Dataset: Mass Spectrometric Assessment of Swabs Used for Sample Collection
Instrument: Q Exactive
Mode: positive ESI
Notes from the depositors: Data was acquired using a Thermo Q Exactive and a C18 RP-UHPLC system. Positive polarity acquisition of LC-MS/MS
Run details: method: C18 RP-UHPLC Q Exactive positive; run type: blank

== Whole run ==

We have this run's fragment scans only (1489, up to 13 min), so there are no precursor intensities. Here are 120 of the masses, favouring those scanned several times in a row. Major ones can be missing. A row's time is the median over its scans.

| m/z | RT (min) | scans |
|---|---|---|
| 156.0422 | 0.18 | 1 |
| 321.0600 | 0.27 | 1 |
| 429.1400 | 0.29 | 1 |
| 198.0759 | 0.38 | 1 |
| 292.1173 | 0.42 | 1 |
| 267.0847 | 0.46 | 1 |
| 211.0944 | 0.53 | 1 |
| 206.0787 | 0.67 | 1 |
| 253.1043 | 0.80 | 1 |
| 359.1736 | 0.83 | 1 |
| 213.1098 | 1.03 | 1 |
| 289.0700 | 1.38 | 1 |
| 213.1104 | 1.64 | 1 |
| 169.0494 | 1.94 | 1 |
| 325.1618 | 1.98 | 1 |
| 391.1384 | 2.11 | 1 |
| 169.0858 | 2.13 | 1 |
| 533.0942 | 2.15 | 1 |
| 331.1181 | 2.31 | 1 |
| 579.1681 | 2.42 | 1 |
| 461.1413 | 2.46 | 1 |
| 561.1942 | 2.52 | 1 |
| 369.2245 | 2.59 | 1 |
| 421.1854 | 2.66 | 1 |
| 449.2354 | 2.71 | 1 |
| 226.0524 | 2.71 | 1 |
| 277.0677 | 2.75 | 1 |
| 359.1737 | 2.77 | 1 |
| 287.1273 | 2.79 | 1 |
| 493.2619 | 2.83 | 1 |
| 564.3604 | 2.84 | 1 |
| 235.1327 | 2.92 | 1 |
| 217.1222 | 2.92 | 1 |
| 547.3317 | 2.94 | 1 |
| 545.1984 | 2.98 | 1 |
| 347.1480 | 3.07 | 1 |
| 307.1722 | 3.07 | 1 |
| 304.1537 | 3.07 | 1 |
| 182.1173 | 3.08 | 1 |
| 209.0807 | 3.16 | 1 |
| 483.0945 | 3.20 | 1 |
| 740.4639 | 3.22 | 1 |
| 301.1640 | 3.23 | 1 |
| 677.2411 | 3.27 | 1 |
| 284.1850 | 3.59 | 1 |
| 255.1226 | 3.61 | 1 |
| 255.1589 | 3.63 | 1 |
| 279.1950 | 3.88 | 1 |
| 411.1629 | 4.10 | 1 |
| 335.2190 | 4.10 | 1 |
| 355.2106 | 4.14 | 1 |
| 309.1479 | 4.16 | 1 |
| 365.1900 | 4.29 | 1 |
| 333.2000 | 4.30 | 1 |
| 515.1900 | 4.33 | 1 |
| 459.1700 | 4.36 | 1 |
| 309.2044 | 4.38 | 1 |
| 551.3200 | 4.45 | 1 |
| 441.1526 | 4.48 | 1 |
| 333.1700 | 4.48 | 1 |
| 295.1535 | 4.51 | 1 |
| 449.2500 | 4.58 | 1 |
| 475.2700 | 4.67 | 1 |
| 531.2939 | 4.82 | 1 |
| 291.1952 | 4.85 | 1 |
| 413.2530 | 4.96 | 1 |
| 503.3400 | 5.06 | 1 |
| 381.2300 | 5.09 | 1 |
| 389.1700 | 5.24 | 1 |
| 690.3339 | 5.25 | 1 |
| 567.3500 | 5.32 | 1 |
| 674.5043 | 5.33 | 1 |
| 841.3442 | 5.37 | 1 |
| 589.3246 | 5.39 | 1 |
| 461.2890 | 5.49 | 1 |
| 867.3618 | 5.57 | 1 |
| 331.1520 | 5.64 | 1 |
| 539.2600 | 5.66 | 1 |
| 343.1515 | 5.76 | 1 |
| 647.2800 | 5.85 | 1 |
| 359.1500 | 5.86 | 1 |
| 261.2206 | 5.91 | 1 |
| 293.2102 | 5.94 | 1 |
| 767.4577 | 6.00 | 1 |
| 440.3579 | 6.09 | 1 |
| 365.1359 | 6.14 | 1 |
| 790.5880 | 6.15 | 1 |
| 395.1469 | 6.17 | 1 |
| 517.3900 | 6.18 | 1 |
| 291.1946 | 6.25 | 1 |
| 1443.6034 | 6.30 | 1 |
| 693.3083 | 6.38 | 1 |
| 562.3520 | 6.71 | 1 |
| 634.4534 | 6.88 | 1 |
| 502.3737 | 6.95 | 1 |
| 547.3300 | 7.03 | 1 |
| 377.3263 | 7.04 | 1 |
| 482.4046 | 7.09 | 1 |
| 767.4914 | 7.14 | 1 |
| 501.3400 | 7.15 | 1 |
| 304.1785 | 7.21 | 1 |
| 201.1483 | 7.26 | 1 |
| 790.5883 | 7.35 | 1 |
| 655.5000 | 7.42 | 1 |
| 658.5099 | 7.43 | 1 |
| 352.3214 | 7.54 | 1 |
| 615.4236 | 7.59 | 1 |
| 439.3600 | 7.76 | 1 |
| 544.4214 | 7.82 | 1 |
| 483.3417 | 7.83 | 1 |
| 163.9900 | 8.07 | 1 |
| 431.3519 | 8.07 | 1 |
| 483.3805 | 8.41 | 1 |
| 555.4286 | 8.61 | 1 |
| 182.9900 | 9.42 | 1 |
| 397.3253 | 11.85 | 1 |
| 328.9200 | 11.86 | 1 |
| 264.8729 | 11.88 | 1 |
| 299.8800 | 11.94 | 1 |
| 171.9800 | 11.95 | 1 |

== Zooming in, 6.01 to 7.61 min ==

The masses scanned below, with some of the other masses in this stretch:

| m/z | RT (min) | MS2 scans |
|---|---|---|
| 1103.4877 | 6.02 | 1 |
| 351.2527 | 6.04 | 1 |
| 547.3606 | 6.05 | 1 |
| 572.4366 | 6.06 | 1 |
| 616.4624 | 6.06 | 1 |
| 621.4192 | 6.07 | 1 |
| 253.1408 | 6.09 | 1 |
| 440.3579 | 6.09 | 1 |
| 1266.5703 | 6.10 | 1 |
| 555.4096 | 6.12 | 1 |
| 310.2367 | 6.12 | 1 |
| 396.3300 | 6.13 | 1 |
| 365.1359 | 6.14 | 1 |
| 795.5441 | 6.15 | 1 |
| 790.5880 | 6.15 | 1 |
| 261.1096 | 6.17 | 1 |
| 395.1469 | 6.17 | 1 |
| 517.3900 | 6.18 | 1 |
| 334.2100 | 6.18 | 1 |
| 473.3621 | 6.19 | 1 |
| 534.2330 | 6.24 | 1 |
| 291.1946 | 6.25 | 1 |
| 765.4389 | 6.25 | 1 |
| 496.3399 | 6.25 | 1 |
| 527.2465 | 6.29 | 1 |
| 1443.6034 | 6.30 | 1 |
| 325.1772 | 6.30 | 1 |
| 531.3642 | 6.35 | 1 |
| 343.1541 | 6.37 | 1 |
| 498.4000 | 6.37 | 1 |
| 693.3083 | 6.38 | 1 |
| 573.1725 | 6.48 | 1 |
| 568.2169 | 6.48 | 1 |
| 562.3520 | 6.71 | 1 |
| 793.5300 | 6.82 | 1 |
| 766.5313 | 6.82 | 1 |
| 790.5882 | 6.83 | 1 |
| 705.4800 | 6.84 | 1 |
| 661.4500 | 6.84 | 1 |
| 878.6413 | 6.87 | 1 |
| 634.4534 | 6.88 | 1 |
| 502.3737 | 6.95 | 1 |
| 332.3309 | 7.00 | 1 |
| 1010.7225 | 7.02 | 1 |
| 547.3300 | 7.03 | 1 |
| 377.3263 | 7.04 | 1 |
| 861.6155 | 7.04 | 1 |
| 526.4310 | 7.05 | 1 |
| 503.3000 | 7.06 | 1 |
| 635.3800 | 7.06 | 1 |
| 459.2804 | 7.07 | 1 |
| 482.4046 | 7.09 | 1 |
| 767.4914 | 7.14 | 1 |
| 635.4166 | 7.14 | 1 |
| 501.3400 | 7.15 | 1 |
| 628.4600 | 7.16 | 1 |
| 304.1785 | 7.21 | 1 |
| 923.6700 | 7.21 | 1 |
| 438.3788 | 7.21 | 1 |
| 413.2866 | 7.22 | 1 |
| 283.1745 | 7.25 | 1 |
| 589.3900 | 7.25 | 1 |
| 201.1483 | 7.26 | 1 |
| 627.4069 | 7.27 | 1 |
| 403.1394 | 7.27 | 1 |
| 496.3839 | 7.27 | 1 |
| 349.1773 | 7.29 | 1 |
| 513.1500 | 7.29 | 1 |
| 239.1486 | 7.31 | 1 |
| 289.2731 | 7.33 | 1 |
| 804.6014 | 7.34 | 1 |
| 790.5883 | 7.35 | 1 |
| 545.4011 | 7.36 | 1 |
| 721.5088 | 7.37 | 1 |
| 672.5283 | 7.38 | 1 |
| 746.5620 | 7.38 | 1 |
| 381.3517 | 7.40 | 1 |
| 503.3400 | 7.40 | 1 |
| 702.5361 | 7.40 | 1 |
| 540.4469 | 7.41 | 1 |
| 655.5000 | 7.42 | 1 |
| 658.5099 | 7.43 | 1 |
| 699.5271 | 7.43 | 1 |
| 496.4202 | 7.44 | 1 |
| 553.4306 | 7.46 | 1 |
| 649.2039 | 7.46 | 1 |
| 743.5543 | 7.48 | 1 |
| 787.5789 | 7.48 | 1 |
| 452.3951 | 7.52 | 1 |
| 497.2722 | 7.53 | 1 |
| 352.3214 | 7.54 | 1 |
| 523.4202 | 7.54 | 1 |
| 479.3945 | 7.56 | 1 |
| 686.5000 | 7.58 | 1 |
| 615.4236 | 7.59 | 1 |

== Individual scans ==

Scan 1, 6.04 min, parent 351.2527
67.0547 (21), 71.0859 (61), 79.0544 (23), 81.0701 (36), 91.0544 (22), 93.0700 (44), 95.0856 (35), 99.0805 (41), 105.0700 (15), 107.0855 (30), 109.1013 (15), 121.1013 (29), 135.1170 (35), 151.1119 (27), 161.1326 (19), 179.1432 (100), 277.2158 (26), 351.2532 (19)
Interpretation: Composition C21H35O4+; not identified further.
Peaks:
  351.2532 C21H35O4+ precursor
  277.2158 C18H29O2+
  179.1432 C12H19O+
  161.1326 C12H17+
  151.1119 C10H15O+
  135.1170 C10H15+
  121.1013 C9H13+
  109.1013 C8H13+
  107.0855 C8H11+
  105.0700 C8H9+
  99.0805 C6H11O+
  95.0856 C7H11+
  93.0700 C7H9+
  91.0544 C7H7+
  81.0701 C6H9+
  79.0544 C6H7+
  71.0859 C5H11+
  67.0547 C5H7+

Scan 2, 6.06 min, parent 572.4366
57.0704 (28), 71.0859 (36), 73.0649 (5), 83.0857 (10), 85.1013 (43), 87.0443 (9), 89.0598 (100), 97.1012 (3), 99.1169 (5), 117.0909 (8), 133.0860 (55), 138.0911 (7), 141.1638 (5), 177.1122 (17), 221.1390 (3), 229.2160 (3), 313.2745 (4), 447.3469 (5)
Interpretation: Tentatively CCCCCCCCCCOCCOCCOCCOCCOCCOCCOCCOCCOCCO or a related isomer (C28H58O10, [M+NH4]+).
Peaks:
  177.1122 C8H17O4+
  141.1638 C10H21+
  133.0860 C6H13O3+
  117.0909 C6H13O2+
  99.1169 C7H15+
  89.0598 C4H9O2+
  87.0443 C4H7O2+
  85.1013 C6H13+
  83.0857 C6H11+
  73.0649 C4H9O+
  71.0859 C5H11+
  57.0704 C4H9+

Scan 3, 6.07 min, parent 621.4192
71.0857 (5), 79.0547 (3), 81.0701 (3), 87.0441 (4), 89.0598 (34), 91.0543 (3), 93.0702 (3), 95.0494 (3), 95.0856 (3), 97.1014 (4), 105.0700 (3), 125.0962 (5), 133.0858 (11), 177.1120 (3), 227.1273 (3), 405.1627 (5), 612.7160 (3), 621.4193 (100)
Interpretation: Likely formula C30H62O11 ([M+Na]+, ion C30H62NaO11+). Another ion of the same compound would help confirm this.
Peaks:
  621.4193 C30H62NaO11+ precursor
  227.1273 C12H19O4+
  177.1120 C8H17O4+
  133.0858 C6H13O3+
  125.0962 C8H13O+
  105.0700 C8H9+
  97.1014 C7H13+
  95.0856 C7H11+
  95.0494 C6H7O+
  93.0702 C7H9+
  91.0543 C7H7+
  89.0598 C4H9O2+
  87.0441 C4H7O2+
  81.0701 C6H9+
  79.0547 C6H7+
  71.0857 C5H11+

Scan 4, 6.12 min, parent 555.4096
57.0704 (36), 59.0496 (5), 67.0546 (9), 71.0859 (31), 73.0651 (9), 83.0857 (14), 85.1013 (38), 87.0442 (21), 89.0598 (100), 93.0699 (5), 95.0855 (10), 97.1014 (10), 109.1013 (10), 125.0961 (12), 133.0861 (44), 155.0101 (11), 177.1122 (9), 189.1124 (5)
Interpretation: Comes out with scan 2, and together they fit one molecule, C28H58O10, as [M+NH4]+ there and [M+H]+ here. So this ion is probably C28H59O10+.
Peaks:
  189.1124 C9H17O4+
  177.1122 C8H17O4+
  133.0861 C6H13O3+
  125.0961 C8H13O+
  109.1013 C8H13+
  97.1014 C7H13+
  95.0855 C7H11+
  93.0699 C7H9+
  89.0598 C4H9O2+
  87.0442 C4H7O2+
  85.1013 C6H13+
  83.0857 C6H11+
  73.0651 C4H9O+
  71.0859 C5H11+
  67.0546 C5H7+
  59.0496 C3H7O+
  57.0704 C4H9+
Ranked candidates for C28H58O10 [M+H]+:
  CCCCCCCCCCOCCOCCOCCOCCOCCOCCOCCOCCOCCO 52%
  CC(C)CCCCCCCOCCOCCOCCOCCOCCOCCOCCOCCOCCO 6%
  something else 42%

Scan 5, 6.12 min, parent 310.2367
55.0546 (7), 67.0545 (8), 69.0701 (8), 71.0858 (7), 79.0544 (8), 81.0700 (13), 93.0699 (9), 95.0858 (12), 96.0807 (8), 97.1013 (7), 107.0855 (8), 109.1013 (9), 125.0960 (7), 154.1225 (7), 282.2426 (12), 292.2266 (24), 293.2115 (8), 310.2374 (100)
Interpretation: Composition C18H32NO3+; not identified further.
Peaks:
  310.2374 C18H32NO3+ precursor
  293.2115 C18H29O3+
  292.2266 C18H30NO2+
  282.2426 C17H32NO2+
  154.1225 C9H16NO+
  125.0960 C8H13O+
  109.1013 C8H13+
  107.0855 C8H11+
  97.1013 C7H13+
  96.0807 C6H10N+
  95.0858 C7H11+
  93.0699 C7H9+
  81.0700 C6H9+
  79.0544 C6H7+
  71.0858 C5H11+
  69.0701 C5H9+
  67.0545 C5H7+
  55.0546 C4H7+

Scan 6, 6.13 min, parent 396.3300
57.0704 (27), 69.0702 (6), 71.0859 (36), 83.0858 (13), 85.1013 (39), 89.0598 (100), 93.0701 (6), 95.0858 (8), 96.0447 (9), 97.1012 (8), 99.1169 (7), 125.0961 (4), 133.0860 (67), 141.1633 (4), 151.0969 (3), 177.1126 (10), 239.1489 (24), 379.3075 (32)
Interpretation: Tentatively 2-[2-[2-[2-(2-decoxyethoxy)ethoxy]ethoxy]ethoxy]ethanol, CCCCCCCCCCOCCOCCOCCOCCOCCO or a related isomer (C20H42O6, [M+NH4]+).
Peaks:
  379.3075 C20H43O6+
  239.1489 C10H23O6+
  177.1126 C8H17O4+
  133.0860 C6H13O3+
  99.1169 C7H15+
  97.1012 C7H13+
  95.0858 C7H11+
  93.0701 C7H9+
  89.0598 C4H9O2+
  85.1013 C6H13+
  83.0858 C6H11+
  71.0859 C5H11+
  69.0702 C5H9+
  57.0704 C4H9+

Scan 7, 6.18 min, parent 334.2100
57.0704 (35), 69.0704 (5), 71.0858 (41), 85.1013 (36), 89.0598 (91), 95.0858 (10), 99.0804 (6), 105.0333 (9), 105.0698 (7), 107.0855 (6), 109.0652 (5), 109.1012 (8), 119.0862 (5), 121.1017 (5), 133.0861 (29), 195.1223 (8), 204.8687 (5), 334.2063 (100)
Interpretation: Small ions: 133.0861 C6H13O3+, 121.1017 C9H13+, 119.0862 C9H11+, 109.1012 C8H13+, 109.0652 C7H9O+, 107.0855 C8H11+, 105.0698 C8H9+, 95.0858 C7H11+, 89.0598 C4H9O2+, 85.1013 C6H13+, 71.0858 C5H11+, 69.0704 C5H9+, 57.0704 C4H9+.

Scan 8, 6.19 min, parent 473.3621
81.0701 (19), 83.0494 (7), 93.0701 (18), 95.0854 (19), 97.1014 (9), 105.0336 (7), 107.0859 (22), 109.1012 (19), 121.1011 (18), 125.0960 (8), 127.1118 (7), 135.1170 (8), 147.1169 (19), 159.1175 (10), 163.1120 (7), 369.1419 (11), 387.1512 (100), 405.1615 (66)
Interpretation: Composition C30H49O4+; not identified further. Much of the strong signal is not assigned to this ion.

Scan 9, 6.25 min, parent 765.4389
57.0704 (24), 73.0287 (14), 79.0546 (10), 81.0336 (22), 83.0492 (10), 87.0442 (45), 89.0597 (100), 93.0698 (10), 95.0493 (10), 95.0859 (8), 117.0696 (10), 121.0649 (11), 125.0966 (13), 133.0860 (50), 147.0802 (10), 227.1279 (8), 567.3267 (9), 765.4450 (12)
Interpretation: Best ion formula, uncertain: C39H66NaO13+. This spectrum alone may not be enough to confirm it.
Peaks:
  765.4450 C39H66NaO13+ precursor
  227.1279 C12H19O4+
  147.0802 C10H11O+
  133.0860 C6H13O3+
  125.0966 C8H13O+
  121.0649 C8H9O+
  117.0696 C9H9+
  95.0859 C7H11+
  95.0493 C6H7O+
  93.0698 C7H9+
  89.0597 C4H9O2+
  87.0442 C4H7O2+
  83.0492 C5H7O+
  81.0336 C5H5O+
  79.0546 C6H7+
  73.0287 C3H5O2+
  57.0704 C4H9+

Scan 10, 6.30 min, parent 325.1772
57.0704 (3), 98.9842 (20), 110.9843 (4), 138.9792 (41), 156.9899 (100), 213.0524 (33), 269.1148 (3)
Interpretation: Likely formula C14H29O6P ([M+H]+, ion C14H30O6P+). Likely class: Organic phosphonic acids and derivatives.
Peaks:
  213.0524 C6H14O6P+
  156.9899 C2H6O6P+
  138.9792 C2H4O5P+
  98.9842 H4O4P+

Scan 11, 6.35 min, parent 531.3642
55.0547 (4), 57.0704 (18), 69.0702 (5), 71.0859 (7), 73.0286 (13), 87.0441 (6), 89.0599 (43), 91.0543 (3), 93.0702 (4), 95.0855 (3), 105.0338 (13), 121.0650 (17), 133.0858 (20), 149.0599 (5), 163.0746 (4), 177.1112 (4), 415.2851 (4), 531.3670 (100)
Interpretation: Best ion formula, uncertain: C30H52NaO6+.
Peaks:
  531.3670 C30H52NaO6+ precursor
  163.0746 C10H11O2+
  149.0599 C9H9O2+
  121.0650 C8H9O+
  105.0338 C7H5O+
  95.0855 C7H11+
  93.0702 C7H9+
  91.0543 C7H7+
  87.0441 C4H7O2+
  73.0286 C3H5O2+
  71.0859 C5H11+
  69.0702 C5H9+
  57.0704 C4H9+
  55.0547 C4H7+

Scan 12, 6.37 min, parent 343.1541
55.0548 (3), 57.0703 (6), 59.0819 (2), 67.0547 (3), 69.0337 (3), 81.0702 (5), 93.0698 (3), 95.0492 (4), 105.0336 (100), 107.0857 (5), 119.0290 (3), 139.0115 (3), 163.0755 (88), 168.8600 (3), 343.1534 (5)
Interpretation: Composition C20H23O5+; not identified further.
Peaks:
  343.1534 C20H23O5+ precursor
  163.0755 C10H11O2+
  107.0857 C8H11+
  105.0336 C7H5O+
  95.0492 C6H7O+
  81.0702 C6H9+
  57.0703 C4H9+

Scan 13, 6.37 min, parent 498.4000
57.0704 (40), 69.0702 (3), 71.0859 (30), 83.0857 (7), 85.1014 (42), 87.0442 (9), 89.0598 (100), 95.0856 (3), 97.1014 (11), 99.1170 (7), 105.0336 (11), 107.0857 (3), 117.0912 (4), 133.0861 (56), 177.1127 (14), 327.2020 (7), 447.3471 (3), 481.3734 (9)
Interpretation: Likely formula C25H52O8 ([M+NH4]+, ion C25H56NO8+). Likely class: Organooxygen compounds.
Peaks:
  481.3734 C25H53O8+
  327.2020 C14H31O8+
  177.1127 C8H17O4+
  133.0861 C6H13O3+
  117.0912 C6H13O2+
  105.0336 C7H5O+
  99.1170 C7H15+
  97.1014 C7H13+
  89.0598 C4H9O2+
  87.0442 C4H7O2+
  85.1014 C6H13+
  83.0857 C6H11+
  71.0859 C5H11+
  57.0704 C4H9+
Ranked candidates for C25H52O8 [M+NH4]+:
  CCCCCCCCCCCOCCOCCOCCOCCOCCOCCOCCO 47%
  something else 53%

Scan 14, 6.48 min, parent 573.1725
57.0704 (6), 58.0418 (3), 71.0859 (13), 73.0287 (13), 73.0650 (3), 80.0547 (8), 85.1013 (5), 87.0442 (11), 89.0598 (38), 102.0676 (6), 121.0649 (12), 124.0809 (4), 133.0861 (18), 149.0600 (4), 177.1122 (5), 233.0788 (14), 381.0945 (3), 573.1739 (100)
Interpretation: Likely formula C30H30O10 ([M+Na]+, ion C30H30NaO10+). Another ion of the same compound would help confirm this.
Peaks:
  573.1739 C30H30NaO10+ precursor
  381.0945 C19H18NaO7+
  233.0788 C11H14NaO4+
  177.1122 C8H17O4+
  149.0600 C9H9O2+
  133.0861 C6H13O3+
  121.0649 C8H9O+
  89.0598 C4H9O2+
  87.0442 C4H7O2+
  85.1013 C6H13+
  73.0650 C4H9O+
  73.0287 C3H5O2+
  71.0859 C5H11+
  57.0704 C4H9+

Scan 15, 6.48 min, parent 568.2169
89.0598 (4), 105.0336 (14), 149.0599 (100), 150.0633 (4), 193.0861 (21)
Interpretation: Appears at about the same time as scan 14, and the two masses fit one molecule, C30H30O10, as [M+Na]+ there and [M+NH4]+ here. The ion is then C30H34NO10+.
Peaks:
  193.0861 C11H13O3+
  149.0599 C9H9O2+
  105.0336 C7H5O+
Ranked candidates for C30H30O10 [M+NH4]+:
  O=C(OCCOCCOC(=O)c1ccccc1C(=O)OCCOCCOC(=O)c1ccccc1)c1ccccc1 (in silico) 19%
  something else 81%

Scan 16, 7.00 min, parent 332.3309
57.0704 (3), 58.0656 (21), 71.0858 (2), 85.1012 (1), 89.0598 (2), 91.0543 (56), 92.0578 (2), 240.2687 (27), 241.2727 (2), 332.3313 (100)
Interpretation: Composition C23H42N+; not identified further. Likely class: Benzene and substituted derivatives.
Peaks:
  332.3313 C23H42N+ precursor
  240.2687 C16H34N+
  91.0543 C7H7+
  71.0858 C5H11+
  58.0656 C3H8N+
  57.0704 C4H9+

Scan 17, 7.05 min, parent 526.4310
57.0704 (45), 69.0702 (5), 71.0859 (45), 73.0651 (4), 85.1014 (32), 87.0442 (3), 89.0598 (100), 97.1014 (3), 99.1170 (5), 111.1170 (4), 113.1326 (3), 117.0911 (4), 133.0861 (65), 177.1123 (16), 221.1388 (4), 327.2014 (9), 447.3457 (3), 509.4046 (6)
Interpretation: Likely formula C27H56O8 ([M+NH4]+, ion C27H60NO8+).
Peaks:
  509.4046 C27H57O8+
  327.2014 C14H31O8+
  117.0911 C6H13O2+
  99.1170 C7H15+
  85.1014 C6H13+
  71.0859 C5H11+
  69.0702 C5H9+
  57.0704 C4H9+
Ranked candidates for C27H56O8 [M+NH4]+:
  CCCCCCCCCCCCCOCCOCCOCCOCCOCCOCCOCCO 53%
  CC(C)CCCCCCCCCCOCCOCCOCCOCCOCCOCCOCCO 4%
  something else 43%

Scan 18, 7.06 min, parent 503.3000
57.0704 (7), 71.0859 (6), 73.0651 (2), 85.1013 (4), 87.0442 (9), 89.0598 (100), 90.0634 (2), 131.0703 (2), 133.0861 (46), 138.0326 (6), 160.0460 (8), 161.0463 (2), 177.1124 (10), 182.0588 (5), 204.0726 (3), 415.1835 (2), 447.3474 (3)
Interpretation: Small ions: 133.0861 C6H13O3+, 89.0598 C4H9O2+, 87.0442 C4H7O2+, 71.0859 C5H11+, 57.0704 C4H9+.

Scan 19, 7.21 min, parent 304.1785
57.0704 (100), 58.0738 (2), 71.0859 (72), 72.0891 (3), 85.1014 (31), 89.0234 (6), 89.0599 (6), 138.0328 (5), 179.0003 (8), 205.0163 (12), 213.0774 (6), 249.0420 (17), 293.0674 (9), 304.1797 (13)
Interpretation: Small ions: 89.0599 C4H9O2+, 89.0234 C3H5O3+, 85.1014 C6H13+, 71.0859 C5H11+, 57.0704 C4H9+.

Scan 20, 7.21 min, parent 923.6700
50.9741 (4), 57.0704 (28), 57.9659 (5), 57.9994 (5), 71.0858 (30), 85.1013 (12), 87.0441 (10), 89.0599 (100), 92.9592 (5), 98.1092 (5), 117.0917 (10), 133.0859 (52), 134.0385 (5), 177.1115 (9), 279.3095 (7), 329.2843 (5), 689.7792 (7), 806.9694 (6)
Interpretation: Small ions: 117.0917 C6H13O2+, 89.0599 C4H9O2+, 87.0441 C4H7O2+, 85.1013 C6H13+, 71.0858 C5H11+, 57.0704 C4H9+.

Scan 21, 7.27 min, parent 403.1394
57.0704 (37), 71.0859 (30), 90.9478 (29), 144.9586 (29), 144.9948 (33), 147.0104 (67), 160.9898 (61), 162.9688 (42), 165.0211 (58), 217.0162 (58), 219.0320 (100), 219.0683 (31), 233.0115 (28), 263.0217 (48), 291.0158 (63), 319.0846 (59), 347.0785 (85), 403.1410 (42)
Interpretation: Precursor loses C4H8 to 347.0785. Small ions: 71.0859 C5H11+, 57.0704 C4H9+.

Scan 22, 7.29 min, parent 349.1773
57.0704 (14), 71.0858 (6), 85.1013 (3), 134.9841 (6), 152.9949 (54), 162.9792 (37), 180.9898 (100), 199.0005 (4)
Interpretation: Composition C16H30O6P+; not identified further. Another ion of the same compound would help confirm this.
Peaks:
  180.9898 C4H6O6P+
  162.9792 C4H4O5P+
  152.9949 C3H6O5P+
  134.9841 C3H4O4P+
  71.0858 C5H11+
  57.0704 C4H9+

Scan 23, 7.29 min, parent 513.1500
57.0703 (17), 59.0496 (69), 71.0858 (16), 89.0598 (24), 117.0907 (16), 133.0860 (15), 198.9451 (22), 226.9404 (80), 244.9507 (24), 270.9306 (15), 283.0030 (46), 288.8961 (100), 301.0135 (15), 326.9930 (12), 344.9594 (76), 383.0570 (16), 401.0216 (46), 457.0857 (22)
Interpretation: Small ions: 89.0598 C4H9O2+, 71.0858 C5H11+, 59.0496 C3H7O+, 57.0703 C4H9+.

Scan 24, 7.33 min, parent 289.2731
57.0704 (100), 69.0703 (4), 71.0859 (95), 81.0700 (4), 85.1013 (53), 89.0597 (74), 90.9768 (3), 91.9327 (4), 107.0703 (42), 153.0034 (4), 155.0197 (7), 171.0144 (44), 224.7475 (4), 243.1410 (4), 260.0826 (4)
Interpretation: Likely formula C17H36O3 ([M+H]+, ion C17H37O3+).
Peaks:
  107.0703 C4H11O3+
  85.1013 C6H13+
  71.0859 C5H11+
  57.0704 C4H9+
Ranked candidates for C17H36O3 [M+H]+:
  2-(2-tridecoxyethoxy)ethanol, CCCCCCCCCCCCCOCCOCCO 27%
  something else 73%

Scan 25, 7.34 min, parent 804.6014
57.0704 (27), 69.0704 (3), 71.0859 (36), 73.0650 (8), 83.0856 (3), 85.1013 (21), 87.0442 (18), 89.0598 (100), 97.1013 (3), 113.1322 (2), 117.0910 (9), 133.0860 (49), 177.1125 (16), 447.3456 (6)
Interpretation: Tentatively CCCCCCCCCCCCCCOCCOCCOCCOCCOCCOCCOCCOCCOCCOCCOCCOCCOCCO or a related isomer (C40H82O14, [M+NH4]+).
Peaks:
  177.1125 C8H17O4+
  133.0860 C6H13O3+
  117.0910 C6H13O2+
  89.0598 C4H9O2+
  87.0442 C4H7O2+
  85.1013 C6H13+
  73.0650 C4H9O+
  71.0859 C5H11+
  57.0704 C4H9+

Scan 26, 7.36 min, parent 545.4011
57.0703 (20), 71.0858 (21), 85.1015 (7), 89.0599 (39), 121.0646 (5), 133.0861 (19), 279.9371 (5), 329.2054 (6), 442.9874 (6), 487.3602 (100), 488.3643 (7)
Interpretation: Likely formula C28H58O8 ([M+Na]+, ion C28H58NaO8+). Another ion of the same compound would help confirm this.
Peaks:
  487.3602 C25H52NaO7+
  121.0646 C8H9O+
  85.1015 C6H13+
  71.0858 C5H11+
  57.0703 C4H9+

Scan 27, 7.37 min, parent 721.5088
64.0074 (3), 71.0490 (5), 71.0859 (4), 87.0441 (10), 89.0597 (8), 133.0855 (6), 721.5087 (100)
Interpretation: Likely formula C36H74O12 ([M+Na]+, ion C36H74NaO12+). Another ion of the same compound would help confirm this.
Peaks:
  721.5087 C36H74NaO12+ precursor
  133.0855 C6H13O3+
  89.0597 C4H9O2+
  87.0441 C4H7O2+
  71.0859 C5H11+
  71.0490 C4H7O+

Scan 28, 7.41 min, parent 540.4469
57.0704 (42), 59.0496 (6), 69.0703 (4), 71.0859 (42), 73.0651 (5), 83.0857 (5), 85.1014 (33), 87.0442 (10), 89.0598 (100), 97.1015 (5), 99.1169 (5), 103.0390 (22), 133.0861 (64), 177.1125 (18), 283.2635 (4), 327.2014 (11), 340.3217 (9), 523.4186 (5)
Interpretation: Elutes with scan 26, and together they fit one molecule, C28H58O8, as [M+Na]+ there and [M+NH4]+ here. Tentatively CCCCCCCCCCCCCCOCCOCCOCCOCCOCCOCCOCCO or a related isomer (C28H58O8, [M+NH4]+).
Peaks:
  523.4186 C28H59O8+
  327.2014 C14H31O8+
  283.2635 C18H35O2+
  103.0390 C4H7O3+
  99.1169 C7H15+
  97.1015 C7H13+
  87.0442 C4H7O2+
  85.1014 C6H13+
  83.0857 C6H11+
  73.0651 C4H9O+
  71.0859 C5H11+
  69.0703 C5H9+
  59.0496 C3H7O+
  57.0704 C4H9+
Ranked candidates for C28H58O8 [M+NH4]+:
  CCCCCCCCCCCCCCOCCOCCOCCOCCOCCOCCOCCO 30%
  something else 70%

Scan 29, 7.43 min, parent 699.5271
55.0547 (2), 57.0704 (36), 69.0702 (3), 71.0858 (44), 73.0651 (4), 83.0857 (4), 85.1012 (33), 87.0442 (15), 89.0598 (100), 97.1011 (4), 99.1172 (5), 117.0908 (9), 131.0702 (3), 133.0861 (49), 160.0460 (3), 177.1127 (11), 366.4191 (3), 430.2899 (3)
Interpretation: Elutes with scan 27, and together they fit one molecule, C36H74O12, as [M+Na]+ there and [M+H]+ here. Tentatively CCCCCCCCCCCCCCOCCOCCOCCOCCOCCOCCOCCOCCOCCOCCOCCO or a related isomer (C36H74O12, [M+H]+).
Peaks:
  177.1127 C8H17O4+
  133.0861 C6H13O3+
  117.0908 C6H13O2+
  99.1172 C7H15+
  89.0598 C4H9O2+
  87.0442 C4H7O2+
  85.1012 C6H13+
  83.0857 C6H11+
  73.0651 C4H9O+
  71.0858 C5H11+
  57.0704 C4H9+

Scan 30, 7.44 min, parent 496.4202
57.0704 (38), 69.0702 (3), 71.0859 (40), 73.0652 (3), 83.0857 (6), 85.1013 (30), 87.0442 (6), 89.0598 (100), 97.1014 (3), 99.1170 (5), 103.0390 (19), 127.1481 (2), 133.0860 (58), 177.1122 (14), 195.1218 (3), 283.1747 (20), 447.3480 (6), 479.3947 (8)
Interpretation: Likely formula C26H54O7 ([M+NH4]+, ion C26H58NO7+).
Peaks:
  479.3947 C26H55O7+
  283.1747 C12H27O7+
  103.0390 C4H7O3+
  99.1170 C7H15+
  87.0442 C4H7O2+
  85.1013 C6H13+
  83.0857 C6H11+
  71.0859 C5H11+
  57.0704 C4H9+
Ranked candidates for C26H54O7 [M+NH4]+:
  3,6,9,12,15,18-Hexaoxadotriacontan-1-ol, CCCCCCCCCCCCCCOCCOCCOCCOCCOCCOCCO 48%
  something else 52%

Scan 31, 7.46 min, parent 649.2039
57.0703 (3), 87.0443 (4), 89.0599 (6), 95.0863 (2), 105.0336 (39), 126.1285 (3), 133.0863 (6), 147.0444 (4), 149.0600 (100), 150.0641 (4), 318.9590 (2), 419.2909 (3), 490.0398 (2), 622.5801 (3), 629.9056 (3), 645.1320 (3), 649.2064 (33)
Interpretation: Small ions: 133.0863 C6H13O3+, 89.0599 C4H9O2+.

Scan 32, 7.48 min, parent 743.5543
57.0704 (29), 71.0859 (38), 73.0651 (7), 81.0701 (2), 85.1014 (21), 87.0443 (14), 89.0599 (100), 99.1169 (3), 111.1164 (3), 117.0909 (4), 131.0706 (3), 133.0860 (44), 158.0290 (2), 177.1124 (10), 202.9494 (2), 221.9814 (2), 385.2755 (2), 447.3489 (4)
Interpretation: Likely formula C38H78O13 ([M+H]+, ion C38H79O13+). Likely class: Organooxygen compounds.
Peaks:
  177.1124 C8H17O4+
  133.0860 C6H13O3+
  89.0599 C4H9O2+
  87.0443 C4H7O2+
  85.1014 C6H13+
  73.0651 C4H9O+
  71.0859 C5H11+
  57.0704 C4H9+
Ranked candidates for C38H78O13 [M+H]+:
  CCCCCCCCCCCCCCOCCOCCOCCOCCOCCOCCOCCOCCOCCOCCOCCOCCO 48%
  something else 52%

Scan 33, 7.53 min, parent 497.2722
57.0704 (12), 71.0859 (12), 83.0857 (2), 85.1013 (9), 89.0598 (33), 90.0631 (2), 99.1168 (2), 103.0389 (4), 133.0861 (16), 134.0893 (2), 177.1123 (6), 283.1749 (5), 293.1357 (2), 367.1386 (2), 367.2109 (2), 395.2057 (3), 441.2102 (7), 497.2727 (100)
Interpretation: Likely formula C24H42O9 ([M+Na]+, ion C24H42NaO9+).
Peaks:
  497.2727 C24H42NaO9+ precursor
  441.2102 C20H34NaO9+
  367.1386 C16H24NaO8+
  293.1357 C14H22NaO5+
  283.1749 C12H27O7+
  177.1123 C8H17O4+
  133.0861 C6H13O3+
  103.0389 C4H7O3+
  99.1168 C7H15+
  89.0598 C4H9O2+
  85.1013 C6H13+
  83.0857 C6H11+
  71.0859 C5H11+
  57.0704 C4H9+

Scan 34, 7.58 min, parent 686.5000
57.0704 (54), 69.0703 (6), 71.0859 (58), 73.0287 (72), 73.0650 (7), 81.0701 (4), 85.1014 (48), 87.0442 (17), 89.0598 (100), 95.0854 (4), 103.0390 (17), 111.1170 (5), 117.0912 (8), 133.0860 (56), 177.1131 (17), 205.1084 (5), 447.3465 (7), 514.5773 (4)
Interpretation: Likely formula C34H68O12 ([M+NH4]+, ion C34H72NO12+).
Peaks:
  177.1131 C8H17O4+
  133.0860 C6H13O3+
  117.0912 C6H13O2+
  111.1170 C8H15+
  103.0390 C4H7O3+
  95.0854 C7H11+
  89.0598 C4H9O2+
  87.0442 C4H7O2+
  85.1014 C6H13+
  81.0701 C6H9+
  73.0650 C4H9O+
  73.0287 C3H5O2+
  71.0859 C5H11+
  69.0703 C5H9+
  57.0704 C4H9+
Ranked candidates for C34H68O12 [M+NH4]+:
  CCCCCCCCCCCCCOCCOCCOCCOCCOCCOCCOCCOCCOCCOCCC(=O)O 17%
  CCCCCCCCCCCCCOCCOCCOCCOCCOCCOCCOCCOCCOCCOCCOC=O (in silico) 12%
  something else 71%

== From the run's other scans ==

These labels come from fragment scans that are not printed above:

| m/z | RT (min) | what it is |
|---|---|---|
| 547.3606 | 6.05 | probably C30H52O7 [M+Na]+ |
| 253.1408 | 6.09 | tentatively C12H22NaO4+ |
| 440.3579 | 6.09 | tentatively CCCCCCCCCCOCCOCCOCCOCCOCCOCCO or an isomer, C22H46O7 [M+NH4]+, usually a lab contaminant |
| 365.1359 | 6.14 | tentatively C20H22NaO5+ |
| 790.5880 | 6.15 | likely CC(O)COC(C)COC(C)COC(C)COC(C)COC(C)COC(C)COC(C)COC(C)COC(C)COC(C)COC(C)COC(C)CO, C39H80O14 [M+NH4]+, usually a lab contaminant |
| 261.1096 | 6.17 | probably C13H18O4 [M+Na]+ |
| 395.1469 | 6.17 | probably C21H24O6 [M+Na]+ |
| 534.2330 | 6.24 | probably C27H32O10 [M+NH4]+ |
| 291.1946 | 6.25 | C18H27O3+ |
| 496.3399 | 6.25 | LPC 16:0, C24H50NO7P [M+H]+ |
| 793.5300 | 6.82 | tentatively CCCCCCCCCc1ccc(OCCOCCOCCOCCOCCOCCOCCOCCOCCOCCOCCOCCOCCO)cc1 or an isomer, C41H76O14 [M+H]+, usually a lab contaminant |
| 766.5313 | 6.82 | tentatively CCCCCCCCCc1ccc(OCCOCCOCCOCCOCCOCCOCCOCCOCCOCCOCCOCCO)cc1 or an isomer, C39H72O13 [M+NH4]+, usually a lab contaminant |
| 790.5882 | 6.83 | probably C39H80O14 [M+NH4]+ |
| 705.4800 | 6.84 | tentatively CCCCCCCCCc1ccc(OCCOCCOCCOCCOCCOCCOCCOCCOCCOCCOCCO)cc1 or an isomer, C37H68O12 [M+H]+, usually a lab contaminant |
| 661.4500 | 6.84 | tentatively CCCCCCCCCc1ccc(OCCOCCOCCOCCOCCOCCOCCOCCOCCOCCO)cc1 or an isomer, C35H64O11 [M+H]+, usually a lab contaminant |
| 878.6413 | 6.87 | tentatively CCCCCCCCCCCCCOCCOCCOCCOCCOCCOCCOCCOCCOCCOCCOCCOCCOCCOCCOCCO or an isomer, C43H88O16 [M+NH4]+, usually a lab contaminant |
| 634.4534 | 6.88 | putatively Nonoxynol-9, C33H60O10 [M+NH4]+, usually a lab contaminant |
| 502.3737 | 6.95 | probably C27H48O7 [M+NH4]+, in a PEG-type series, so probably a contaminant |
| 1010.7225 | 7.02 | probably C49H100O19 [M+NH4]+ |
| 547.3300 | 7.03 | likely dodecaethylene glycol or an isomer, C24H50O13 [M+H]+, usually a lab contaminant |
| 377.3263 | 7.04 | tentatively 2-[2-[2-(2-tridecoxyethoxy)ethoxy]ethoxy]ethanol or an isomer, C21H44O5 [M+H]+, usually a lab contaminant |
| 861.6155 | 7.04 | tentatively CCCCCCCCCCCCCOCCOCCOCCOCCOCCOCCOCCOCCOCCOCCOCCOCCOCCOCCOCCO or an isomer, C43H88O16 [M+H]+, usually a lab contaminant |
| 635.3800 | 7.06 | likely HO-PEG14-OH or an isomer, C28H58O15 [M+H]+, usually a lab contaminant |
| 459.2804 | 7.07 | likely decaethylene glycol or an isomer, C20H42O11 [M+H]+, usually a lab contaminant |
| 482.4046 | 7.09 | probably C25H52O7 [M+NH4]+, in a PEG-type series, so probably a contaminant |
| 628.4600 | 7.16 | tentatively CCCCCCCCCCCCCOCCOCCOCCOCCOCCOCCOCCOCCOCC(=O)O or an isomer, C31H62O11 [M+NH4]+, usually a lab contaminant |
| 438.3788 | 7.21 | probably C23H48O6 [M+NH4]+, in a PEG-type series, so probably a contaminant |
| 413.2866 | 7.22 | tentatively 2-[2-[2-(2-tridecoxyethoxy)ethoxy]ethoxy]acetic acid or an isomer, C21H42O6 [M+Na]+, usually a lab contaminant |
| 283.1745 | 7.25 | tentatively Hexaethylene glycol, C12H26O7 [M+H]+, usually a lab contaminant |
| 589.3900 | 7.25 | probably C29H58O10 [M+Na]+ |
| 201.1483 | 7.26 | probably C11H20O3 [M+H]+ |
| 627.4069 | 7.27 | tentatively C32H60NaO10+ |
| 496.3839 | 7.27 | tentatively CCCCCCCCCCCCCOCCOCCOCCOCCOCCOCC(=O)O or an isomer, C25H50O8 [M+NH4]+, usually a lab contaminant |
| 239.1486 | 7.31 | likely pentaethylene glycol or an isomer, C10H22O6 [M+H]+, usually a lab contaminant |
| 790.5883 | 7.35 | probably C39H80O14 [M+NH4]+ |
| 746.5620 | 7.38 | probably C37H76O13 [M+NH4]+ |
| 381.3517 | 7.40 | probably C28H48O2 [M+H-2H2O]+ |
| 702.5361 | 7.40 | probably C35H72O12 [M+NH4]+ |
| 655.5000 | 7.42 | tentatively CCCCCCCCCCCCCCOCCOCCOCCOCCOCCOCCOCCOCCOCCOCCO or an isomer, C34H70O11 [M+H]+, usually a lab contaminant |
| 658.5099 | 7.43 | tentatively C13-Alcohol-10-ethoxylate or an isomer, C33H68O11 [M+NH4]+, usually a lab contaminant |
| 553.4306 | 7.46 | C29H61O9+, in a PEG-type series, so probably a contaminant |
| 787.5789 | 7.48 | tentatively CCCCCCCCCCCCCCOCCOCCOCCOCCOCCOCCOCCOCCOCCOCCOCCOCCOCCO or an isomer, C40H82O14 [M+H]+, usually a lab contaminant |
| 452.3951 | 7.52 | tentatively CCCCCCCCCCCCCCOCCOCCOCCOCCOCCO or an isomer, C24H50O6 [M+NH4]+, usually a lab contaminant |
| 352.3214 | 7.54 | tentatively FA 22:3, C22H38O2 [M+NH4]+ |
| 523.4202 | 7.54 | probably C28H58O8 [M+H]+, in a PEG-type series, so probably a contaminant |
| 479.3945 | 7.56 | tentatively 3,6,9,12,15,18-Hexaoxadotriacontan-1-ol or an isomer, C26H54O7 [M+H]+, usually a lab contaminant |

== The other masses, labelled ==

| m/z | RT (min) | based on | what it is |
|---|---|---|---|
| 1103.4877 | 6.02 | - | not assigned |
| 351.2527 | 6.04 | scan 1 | C21H35O4+ |
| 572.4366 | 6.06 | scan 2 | tentatively CCCCCCCCCCOCCOCCOCCOCCOCCOCCOCCOCCOCCO or an isomer, C28H58O10 [M+NH4]+, usually a lab contaminant |
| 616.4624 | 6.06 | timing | probably [M+NH4]+ of the molecule that gives 621.4192 (C30H62O11) |
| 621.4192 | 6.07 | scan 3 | probably C30H62O11 [M+Na]+ |
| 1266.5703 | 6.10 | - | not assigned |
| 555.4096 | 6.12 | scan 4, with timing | probably [M+H]+ of the molecule that gives 572.4366 (tentatively CCCCCCCCCCOCCOCCOCCOCCOCCOCCOCCOCCOCCO or an isomer), usually a lab contaminant |
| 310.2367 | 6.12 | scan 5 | C18H32NO3+ |
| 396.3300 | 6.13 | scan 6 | tentatively 2-[2-[2-[2-(2-decoxyethoxy)ethoxy]ethoxy]ethoxy]ethanol or an isomer, C20H42O6 [M+NH4]+, usually a lab contaminant |
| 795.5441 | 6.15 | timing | probably [M+Na]+ of the molecule that gives 790.5880 (C39H80O14), usually a lab contaminant |
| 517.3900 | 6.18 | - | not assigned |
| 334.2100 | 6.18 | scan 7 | not assigned |
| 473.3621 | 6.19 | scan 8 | probably C30H49O4+ (the spectrum may be mixed) |
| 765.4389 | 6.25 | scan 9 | tentatively C39H66NaO13+ |
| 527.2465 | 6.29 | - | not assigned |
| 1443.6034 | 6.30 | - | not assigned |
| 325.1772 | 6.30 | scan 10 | probably C14H29O6P [M+H]+ |
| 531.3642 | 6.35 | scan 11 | tentatively C30H52NaO6+ |
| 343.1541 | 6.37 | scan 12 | C20H23O5+ |
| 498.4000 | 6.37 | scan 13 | probably C25H52O8 [M+NH4]+ |
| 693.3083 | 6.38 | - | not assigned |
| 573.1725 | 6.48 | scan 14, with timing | probably [M+Na]+ of the molecule that gives 568.2169 (C30H30O10) |
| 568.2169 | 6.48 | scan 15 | probably C30H30O10 [M+NH4]+ |
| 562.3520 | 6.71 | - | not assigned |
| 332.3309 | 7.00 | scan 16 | C23H42N+ |
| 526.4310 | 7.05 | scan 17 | probably C27H56O8 [M+NH4]+, in a PEG-type series, so probably a contaminant |
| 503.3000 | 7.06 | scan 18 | not assigned |
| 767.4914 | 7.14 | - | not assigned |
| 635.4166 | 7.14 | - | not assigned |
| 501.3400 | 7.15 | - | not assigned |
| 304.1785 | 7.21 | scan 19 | not assigned |
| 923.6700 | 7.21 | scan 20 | not assigned |
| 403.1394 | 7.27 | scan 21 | not assigned |
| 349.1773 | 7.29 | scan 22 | probably C16H30O6P+ |
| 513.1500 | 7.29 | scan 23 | not assigned |
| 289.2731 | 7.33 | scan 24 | probably C17H36O3 [M+H]+, in a PEG-type series, so probably a contaminant |
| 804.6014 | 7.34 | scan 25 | tentatively CCCCCCCCCCCCCCOCCOCCOCCOCCOCCOCCOCCOCCOCCOCCOCCOCCOCCO or an isomer, C40H82O14 [M+NH4]+, usually a lab contaminant |
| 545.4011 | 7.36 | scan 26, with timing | probably [M+Na]+ of the molecule that gives 540.4469 (tentatively CCCCCCCCCCCCCCOCCOCCOCCOCCOCCOCCOCCO or an isomer), usually a lab contaminant |
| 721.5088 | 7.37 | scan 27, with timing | probably [M+Na]+ of the molecule that gives 699.5271 (C36H74O12), usually a lab contaminant |
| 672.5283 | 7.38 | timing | probably [M+NH4]+ of the molecule that gives 655.5000 (C34H70O11), usually a lab contaminant |
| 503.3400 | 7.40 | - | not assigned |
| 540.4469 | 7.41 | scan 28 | tentatively CCCCCCCCCCCCCCOCCOCCOCCOCCOCCOCCOCCO or an isomer, C28H58O8 [M+NH4]+, usually a lab contaminant |
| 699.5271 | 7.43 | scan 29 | tentatively CCCCCCCCCCCCCCOCCOCCOCCOCCOCCOCCOCCOCCOCCOCCOCCO or an isomer, C36H74O12 [M+H]+, usually a lab contaminant |
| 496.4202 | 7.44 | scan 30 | probably C26H54O7 [M+NH4]+, in a PEG-type series, so probably a contaminant |
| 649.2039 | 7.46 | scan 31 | not assigned |
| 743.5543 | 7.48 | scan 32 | probably C38H78O13 [M+H]+ |
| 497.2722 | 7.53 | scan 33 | probably C24H42O9 [M+Na]+ |
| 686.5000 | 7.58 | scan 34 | probably C34H68O12 [M+NH4]+ |
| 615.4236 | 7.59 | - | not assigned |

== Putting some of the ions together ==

- At 6.06 min, 2 masses probably come from one molecule, tentatively CCCCCCCCCCOCCOCCOCCOCCOCCOCCOCCOCCOCCO or an isomer (C28H58O10), usually a lab contaminant: 572.4366 [M+NH4]+ and 555.4096 [M+H]+.
- At 6.07 min, 2 masses probably come from one molecule, C30H62O11: 621.4192 [M+Na]+ and 616.4624 [M+NH4]+.
- At 6.15 min, 2 masses probably come from one molecule, likely CC(O)COC(C)COC(C)COC(C)COC(C)COC(C)COC(C)COC(C)COC(C)COC(C)COC(C)COC(C)COC(C)CO (C39H80O14), usually a lab contaminant: 790.5880 [M+NH4]+ and 795.5441 [M+Na]+.
- At 6.48 min, 2 masses probably come from one molecule, C30H30O10: 568.2169 [M+NH4]+ and 573.1725 [M+Na]+.
- At 7.41 min, 2 masses probably come from one molecule, tentatively CCCCCCCCCCCCCCOCCOCCOCCOCCOCCOCCOCCO or an isomer (C28H58O8), usually a lab contaminant: 540.4469 [M+NH4]+ and 545.4011 [M+Na]+.
- At 7.42 min, 2 masses probably come from one molecule, tentatively CCCCCCCCCCCCCCOCCOCCOCCOCCOCCOCCOCCOCCOCCOCCO or an isomer (C34H70O11), usually a lab contaminant: 655.5000 [M+H]+ and 672.5283 [M+NH4]+.
- At 7.43 min, 2 masses probably come from one molecule, tentatively CCCCCCCCCCCCCCOCCOCCOCCOCCOCCOCCOCCOCCOCCOCCOCCO or an isomer (C36H74O12), usually a lab contaminant: 699.5271 [M+H]+ and 721.5088 [M+Na]+.